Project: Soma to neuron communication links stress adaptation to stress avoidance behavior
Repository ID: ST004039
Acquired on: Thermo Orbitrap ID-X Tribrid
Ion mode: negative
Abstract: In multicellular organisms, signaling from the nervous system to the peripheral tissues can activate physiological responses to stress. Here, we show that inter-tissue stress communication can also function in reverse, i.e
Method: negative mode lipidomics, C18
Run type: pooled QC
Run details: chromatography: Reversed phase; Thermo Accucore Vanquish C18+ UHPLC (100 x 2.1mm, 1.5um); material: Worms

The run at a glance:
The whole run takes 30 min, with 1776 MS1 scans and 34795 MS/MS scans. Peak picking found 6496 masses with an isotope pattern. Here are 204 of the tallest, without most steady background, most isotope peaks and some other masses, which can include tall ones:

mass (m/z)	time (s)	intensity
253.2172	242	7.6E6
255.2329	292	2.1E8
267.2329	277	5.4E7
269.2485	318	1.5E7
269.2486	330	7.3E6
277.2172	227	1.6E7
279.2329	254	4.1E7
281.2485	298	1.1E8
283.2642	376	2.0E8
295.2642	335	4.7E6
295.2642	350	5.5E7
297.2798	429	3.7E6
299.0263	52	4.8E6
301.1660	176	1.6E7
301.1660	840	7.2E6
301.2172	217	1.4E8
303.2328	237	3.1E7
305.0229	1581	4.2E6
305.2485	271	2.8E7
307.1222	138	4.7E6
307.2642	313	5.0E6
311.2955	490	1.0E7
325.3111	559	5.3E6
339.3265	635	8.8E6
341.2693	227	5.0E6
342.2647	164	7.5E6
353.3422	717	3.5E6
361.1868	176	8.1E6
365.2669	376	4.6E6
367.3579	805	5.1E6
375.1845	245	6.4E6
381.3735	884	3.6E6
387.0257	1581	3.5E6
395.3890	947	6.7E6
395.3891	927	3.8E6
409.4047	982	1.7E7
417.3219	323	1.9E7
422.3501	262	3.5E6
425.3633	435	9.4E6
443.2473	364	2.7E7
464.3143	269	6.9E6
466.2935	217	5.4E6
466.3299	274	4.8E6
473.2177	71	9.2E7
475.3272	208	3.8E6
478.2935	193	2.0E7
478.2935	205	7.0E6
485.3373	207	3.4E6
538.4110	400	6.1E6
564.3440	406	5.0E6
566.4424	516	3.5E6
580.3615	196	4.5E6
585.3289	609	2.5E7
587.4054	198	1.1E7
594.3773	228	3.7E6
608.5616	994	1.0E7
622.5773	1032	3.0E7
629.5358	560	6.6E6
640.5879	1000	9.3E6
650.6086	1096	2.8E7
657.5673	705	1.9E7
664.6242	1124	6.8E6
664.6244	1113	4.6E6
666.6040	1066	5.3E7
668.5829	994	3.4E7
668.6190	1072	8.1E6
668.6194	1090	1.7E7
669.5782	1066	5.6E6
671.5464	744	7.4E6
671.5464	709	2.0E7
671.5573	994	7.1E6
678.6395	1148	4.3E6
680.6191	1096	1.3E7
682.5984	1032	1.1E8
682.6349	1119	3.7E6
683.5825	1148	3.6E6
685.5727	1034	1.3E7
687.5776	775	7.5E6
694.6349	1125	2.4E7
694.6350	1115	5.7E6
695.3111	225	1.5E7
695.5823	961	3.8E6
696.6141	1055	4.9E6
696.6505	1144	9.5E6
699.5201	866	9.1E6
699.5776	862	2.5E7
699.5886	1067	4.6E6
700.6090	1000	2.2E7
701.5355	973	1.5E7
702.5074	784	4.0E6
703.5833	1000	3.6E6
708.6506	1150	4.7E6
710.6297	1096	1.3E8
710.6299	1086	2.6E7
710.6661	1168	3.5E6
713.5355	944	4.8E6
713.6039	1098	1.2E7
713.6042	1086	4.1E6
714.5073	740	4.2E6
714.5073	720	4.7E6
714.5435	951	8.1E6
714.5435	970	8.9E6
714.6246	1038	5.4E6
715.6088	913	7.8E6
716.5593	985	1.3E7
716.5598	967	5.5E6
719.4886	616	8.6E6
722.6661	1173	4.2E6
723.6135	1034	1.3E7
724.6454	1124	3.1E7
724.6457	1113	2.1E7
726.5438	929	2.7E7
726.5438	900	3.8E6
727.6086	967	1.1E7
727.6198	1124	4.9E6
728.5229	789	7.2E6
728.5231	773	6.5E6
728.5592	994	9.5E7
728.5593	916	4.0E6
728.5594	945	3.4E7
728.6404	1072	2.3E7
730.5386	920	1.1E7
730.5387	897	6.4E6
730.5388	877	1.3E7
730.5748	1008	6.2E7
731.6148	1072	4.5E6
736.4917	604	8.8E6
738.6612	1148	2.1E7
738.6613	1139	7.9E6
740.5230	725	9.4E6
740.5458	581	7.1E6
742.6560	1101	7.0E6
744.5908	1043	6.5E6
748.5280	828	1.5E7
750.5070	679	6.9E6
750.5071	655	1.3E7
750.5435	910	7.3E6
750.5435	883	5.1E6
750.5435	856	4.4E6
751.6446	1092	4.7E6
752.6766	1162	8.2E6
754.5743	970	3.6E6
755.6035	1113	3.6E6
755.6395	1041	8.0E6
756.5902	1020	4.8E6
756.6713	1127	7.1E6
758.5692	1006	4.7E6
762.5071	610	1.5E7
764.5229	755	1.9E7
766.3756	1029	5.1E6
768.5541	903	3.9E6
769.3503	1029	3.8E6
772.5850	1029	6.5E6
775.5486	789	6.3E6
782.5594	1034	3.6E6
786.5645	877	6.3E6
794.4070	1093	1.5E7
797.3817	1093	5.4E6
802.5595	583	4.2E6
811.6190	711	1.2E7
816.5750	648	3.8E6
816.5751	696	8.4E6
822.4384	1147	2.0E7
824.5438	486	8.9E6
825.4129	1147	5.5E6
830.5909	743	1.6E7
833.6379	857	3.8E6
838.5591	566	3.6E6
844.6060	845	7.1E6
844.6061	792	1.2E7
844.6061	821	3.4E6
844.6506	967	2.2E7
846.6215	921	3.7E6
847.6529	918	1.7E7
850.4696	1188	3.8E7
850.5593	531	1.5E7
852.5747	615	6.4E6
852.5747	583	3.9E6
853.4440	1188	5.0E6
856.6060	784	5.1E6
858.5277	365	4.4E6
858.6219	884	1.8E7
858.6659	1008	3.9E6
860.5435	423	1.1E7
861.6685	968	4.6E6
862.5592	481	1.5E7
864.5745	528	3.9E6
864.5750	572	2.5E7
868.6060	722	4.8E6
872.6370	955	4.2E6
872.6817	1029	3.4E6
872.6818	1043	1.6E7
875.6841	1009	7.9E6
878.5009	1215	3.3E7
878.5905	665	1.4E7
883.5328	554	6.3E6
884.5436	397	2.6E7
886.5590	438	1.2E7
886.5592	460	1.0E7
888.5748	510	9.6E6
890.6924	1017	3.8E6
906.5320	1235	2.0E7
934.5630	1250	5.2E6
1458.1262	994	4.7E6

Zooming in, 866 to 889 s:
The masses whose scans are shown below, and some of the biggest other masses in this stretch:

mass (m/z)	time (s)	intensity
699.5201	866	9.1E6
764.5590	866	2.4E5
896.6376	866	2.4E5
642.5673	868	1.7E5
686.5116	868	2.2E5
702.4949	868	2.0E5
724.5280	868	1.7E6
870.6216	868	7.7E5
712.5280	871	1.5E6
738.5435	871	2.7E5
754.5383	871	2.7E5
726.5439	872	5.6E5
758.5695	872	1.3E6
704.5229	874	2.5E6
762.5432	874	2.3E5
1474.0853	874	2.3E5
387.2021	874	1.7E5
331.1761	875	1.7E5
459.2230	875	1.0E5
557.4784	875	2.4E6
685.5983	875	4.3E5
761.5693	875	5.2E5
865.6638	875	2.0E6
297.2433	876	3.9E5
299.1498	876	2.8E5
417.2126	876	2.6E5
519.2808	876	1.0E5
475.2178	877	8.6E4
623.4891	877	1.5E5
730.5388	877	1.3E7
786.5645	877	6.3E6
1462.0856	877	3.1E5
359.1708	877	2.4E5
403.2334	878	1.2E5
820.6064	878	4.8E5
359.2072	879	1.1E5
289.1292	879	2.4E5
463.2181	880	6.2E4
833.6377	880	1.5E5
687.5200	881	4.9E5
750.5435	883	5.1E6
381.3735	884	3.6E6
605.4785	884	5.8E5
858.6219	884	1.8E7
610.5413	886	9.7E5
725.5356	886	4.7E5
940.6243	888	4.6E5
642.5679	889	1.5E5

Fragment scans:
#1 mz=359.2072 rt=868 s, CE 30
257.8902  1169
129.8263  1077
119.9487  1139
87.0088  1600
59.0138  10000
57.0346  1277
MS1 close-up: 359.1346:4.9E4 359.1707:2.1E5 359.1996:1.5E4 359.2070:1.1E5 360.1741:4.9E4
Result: The ion is C18H31O7-. (p = 0.98).
Fragment ions:
  57.0346 C3H5O-
  59.0138 C2H3O2-
  87.0088 C3H3O3-

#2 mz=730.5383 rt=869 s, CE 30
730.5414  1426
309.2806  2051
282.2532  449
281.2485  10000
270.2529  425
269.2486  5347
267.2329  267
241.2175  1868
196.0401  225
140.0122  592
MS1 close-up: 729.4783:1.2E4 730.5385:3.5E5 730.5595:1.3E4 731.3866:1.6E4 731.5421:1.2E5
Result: PE 35:1, C40H78NO8P, [M-H]-; phosphatidylethanolamine by its class-specific fragments.
Fragment ions:
  140.0122 C2H7NO4P-
  241.2175 C15H29O2-
  269.2486 C17H33O2-
  281.2485 C18H33O2-
  309.2806 C20H37O2-
  730.5414 precursor

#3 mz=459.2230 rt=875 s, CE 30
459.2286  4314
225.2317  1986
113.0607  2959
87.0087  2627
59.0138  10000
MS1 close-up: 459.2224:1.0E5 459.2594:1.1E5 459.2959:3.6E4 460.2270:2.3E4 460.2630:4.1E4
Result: Tentative composition C22H35O10-. Another ion of the same compound would help confirm this. (p = 0.80) The spectrum may be mixed.
Fragment ions:
  59.0138 C2H3O2-
  87.0087 C3H3O3-
  113.0607 C6H9O2-
  459.2286 precursor

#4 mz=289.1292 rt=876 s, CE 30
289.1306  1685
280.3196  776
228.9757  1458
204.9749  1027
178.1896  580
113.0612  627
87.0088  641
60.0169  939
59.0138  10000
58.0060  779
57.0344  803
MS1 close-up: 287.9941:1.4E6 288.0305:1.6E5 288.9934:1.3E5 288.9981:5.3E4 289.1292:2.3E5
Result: Tentative composition C13H21O7-. This scan alone may not settle the call. (p = 0.81) The spectrum may be mixed.
Fragment ions:
  57.0344 C3H5O-
  59.0138 C2H3O2-
  87.0088 C3H3O3-
  113.0612 C6H9O2-
  289.1306 precursor

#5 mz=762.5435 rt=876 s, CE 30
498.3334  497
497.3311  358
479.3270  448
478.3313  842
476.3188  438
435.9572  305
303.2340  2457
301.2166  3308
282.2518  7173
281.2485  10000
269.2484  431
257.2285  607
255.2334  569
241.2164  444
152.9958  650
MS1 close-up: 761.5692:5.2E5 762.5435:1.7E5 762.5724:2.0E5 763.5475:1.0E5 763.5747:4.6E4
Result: Tentative composition C44H77NO7P-. The call may need more than this one scan. (p = 0.75) The spectrum may be mixed.
Fragment ions:
  152.9958 C3H6O5P-
  241.2164 C15H29O2-
  255.2334 C16H31O2-
  269.2484 C17H33O2-
  281.2485 C18H33O2-
  301.2166 C20H29O2-
  478.3313 C24H49NO6P-

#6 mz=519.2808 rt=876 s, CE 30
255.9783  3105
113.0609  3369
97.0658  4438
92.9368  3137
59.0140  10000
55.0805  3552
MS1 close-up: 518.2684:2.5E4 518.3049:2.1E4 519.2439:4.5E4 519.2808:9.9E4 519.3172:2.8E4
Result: Tentative composition C25H43O11-. Another ion of the same compound would help confirm this. (p = 0.73).
Fragment ions:
  59.0140 C2H3O2-
  97.0658 C6H9O-
  113.0609 C6H9O2-

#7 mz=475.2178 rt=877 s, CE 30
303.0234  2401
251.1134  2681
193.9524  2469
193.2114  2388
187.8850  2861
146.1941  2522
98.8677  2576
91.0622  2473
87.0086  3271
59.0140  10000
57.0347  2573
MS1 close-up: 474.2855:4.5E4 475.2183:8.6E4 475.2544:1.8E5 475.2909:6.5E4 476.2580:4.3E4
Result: The ion is C22H35O11-. Another ion of the same compound would help confirm this. (p = 0.92).
Fragment ions:
  57.0347 C3H5O-
  59.0140 C2H3O2-
  87.0086 C3H3O3-
  251.1134 C10H19O7-

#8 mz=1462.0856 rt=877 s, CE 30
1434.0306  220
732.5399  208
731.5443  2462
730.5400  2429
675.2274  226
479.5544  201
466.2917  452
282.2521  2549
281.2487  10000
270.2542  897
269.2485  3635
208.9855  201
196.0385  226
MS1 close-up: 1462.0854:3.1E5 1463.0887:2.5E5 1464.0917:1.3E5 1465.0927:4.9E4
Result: Comes out with scan 2, and together they fit one molecule, C40H78NO8P, as [M-H]- there and [2M-H]- here. So this ion is probably C80H155N2O16P2-.
Fragment ions:
  269.2485 C17H33O2-
  281.2487 C18H33O2-

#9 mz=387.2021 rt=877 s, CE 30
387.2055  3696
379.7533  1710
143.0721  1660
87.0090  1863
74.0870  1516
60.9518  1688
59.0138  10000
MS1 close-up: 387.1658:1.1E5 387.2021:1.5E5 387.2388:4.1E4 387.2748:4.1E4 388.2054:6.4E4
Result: Tentative composition C19H31O8-. (p = 0.65) The spectrum may be mixed.
Fragment ions:
  59.0138 C2H3O2-
  87.0090 C3H3O3-
  143.0721 C7H11O3-
  387.2055 precursor

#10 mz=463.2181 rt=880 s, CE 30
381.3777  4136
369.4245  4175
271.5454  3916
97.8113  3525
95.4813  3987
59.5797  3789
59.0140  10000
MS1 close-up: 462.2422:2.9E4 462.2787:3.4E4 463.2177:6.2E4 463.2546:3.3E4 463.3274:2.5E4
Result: The ion is C21H35O11-. Another ion of the same compound would help confirm this. Much of the strong signal is not assigned to this ion. The spectrum may be mixed.

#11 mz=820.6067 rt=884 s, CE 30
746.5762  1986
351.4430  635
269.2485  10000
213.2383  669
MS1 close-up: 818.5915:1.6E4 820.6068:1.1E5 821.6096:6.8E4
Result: Probably PC 34:0, C42H84NO8P, as [M+CH3COO]-. (p = 0.72).
Fragment ions:
  269.2485 C17H33O2-

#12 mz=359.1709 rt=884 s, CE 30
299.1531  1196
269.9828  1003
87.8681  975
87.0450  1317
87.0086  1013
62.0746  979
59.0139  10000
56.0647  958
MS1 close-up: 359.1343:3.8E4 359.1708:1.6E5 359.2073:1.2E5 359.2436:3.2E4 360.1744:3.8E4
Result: The ion is C17H27O8-. (p = 0.97).
Fragment ions:
  59.0139 C2H3O2-
  87.0086 C3H3O3-
  87.0450 C4H7O2-

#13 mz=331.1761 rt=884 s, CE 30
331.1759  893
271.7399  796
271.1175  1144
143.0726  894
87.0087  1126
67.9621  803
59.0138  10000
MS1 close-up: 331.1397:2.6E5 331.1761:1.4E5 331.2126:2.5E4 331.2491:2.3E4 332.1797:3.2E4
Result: The ion is C16H27O7-. (p = 0.98).
Fragment ions:
  59.0138 C2H3O2-
  87.0087 C3H3O3-
  331.1759 precursor

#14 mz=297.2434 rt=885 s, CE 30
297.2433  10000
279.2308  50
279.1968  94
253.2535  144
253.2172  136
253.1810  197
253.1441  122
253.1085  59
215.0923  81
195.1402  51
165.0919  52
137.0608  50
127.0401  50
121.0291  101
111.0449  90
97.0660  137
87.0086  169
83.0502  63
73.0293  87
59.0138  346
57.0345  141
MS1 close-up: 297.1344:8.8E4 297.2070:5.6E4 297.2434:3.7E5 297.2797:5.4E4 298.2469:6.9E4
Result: Likely formula C18H34O3 ([M-H]-, ion C18H33O3-). (p = 0.84).
Fragment ions:
  57.0345 C3H5O-
  59.0138 C2H3O2-
  73.0293 C3H5O2-
  83.0502 C5H7O-
  87.0086 C3H3O3-
  97.0660 C6H9O-
  111.0449 C6H7O2-
  127.0401 C6H7O3-
  137.0608 C8H9O2-
  253.1810 C15H25O3- (loss of C3H8)
  253.2172 C16H29O2- (loss of C2H4O)
  253.2535 C17H33O- (loss of CO2)
  297.2433 precursor

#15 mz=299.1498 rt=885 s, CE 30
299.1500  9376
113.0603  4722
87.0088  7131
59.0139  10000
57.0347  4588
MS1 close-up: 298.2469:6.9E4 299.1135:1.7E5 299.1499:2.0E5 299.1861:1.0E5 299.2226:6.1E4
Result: The ion is C15H23O6-. (p = 0.98).
Fragment ions:
  57.0347 C3H5O-
  59.0139 C2H3O2-
  87.0088 C3H3O3-
  113.0603 C6H9O2-
  299.1500 precursor

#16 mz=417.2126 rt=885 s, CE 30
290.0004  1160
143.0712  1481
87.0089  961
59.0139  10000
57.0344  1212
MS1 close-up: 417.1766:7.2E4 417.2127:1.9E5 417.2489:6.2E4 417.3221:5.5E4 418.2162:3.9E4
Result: The ion is C20H33O9-. (p = 0.93).
Fragment ions:
  57.0344 C3H5O-
  59.0139 C2H3O2-
  87.0089 C3H3O3-
  143.0712 C7H11O3-

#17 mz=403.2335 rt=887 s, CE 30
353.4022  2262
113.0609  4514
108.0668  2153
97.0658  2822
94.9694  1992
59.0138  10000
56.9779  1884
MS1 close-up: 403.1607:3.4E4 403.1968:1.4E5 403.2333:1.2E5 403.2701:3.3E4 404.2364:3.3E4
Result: The ion is C20H35O8-. (p = 0.98).
Fragment ions:
  59.0138 C2H3O2-
  97.0658 C6H9O-
  113.0609 C6H9O2-

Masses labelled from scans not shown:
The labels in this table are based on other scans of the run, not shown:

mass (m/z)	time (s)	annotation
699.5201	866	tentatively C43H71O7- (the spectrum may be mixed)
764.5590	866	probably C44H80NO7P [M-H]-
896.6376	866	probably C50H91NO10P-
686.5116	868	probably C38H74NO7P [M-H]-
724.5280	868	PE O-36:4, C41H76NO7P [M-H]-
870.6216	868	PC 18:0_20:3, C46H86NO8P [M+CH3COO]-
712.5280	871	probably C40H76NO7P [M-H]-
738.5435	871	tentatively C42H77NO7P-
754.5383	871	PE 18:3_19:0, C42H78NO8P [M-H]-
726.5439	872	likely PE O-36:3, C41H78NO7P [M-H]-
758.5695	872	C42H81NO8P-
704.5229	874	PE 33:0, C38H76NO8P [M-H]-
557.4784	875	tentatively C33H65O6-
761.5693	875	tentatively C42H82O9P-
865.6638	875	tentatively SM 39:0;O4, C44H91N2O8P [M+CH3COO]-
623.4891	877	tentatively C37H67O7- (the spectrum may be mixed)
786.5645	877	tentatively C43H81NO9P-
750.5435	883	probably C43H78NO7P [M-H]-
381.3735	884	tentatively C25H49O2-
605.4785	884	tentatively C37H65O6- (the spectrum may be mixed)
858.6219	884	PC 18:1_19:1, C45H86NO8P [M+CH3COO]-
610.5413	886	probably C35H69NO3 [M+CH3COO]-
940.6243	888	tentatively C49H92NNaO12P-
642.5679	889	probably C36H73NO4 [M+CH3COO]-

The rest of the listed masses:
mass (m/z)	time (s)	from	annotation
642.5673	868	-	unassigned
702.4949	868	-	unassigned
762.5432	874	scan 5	tentatively C44H77NO7P- (the spectrum may be mixed)
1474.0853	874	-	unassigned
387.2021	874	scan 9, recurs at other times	tentatively C19H31O8- (the spectrum may be mixed) (perhaps background, or a peak's tail)
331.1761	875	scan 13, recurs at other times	C16H27O7- (perhaps background, or a peak's tail)
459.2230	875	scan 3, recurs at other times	tentatively C22H35O10- (the spectrum may be mixed) (perhaps background, or a peak's tail)
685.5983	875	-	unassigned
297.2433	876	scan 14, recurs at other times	probably C18H34O3 [M-H]- (perhaps background, or a peak's tail)
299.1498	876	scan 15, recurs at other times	C15H23O6- (perhaps background, or a peak's tail)
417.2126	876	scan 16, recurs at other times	C20H33O9- (perhaps background, or a peak's tail)
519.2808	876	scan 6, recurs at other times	tentatively C25H43O11- (perhaps background, or a peak's tail)
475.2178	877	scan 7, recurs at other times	probably C22H35O11- (perhaps background, or a peak's tail)
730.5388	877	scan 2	PE 35:1, C40H78NO8P [M-H]-
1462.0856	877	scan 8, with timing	probably [2M-H]- of the molecule that gives 730.5388 (PE 35:1)
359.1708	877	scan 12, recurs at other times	C17H27O8- (perhaps background, or a peak's tail)
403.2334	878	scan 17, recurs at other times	C20H35O8- (perhaps background, or a peak's tail)
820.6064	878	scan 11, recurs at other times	likely PC 34:0, C42H84NO8P [M+CH3COO]- (perhaps background, or a peak's tail)
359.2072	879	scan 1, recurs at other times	C18H31O7- (perhaps background, or a peak's tail)
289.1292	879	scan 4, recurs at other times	tentatively C13H21O7- (the spectrum may be mixed) (perhaps background, or a peak's tail)
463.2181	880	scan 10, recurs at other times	probably C21H35O11- (the spectrum may be mixed) (perhaps background, or a peak's tail)
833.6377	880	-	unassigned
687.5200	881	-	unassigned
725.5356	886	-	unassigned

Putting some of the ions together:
- At 877 s, 2 masses probably come from one molecule, PE 35:1 (C40H78NO8P): 730.5388 [M-H]- and 1462.0856 [2M-H]-.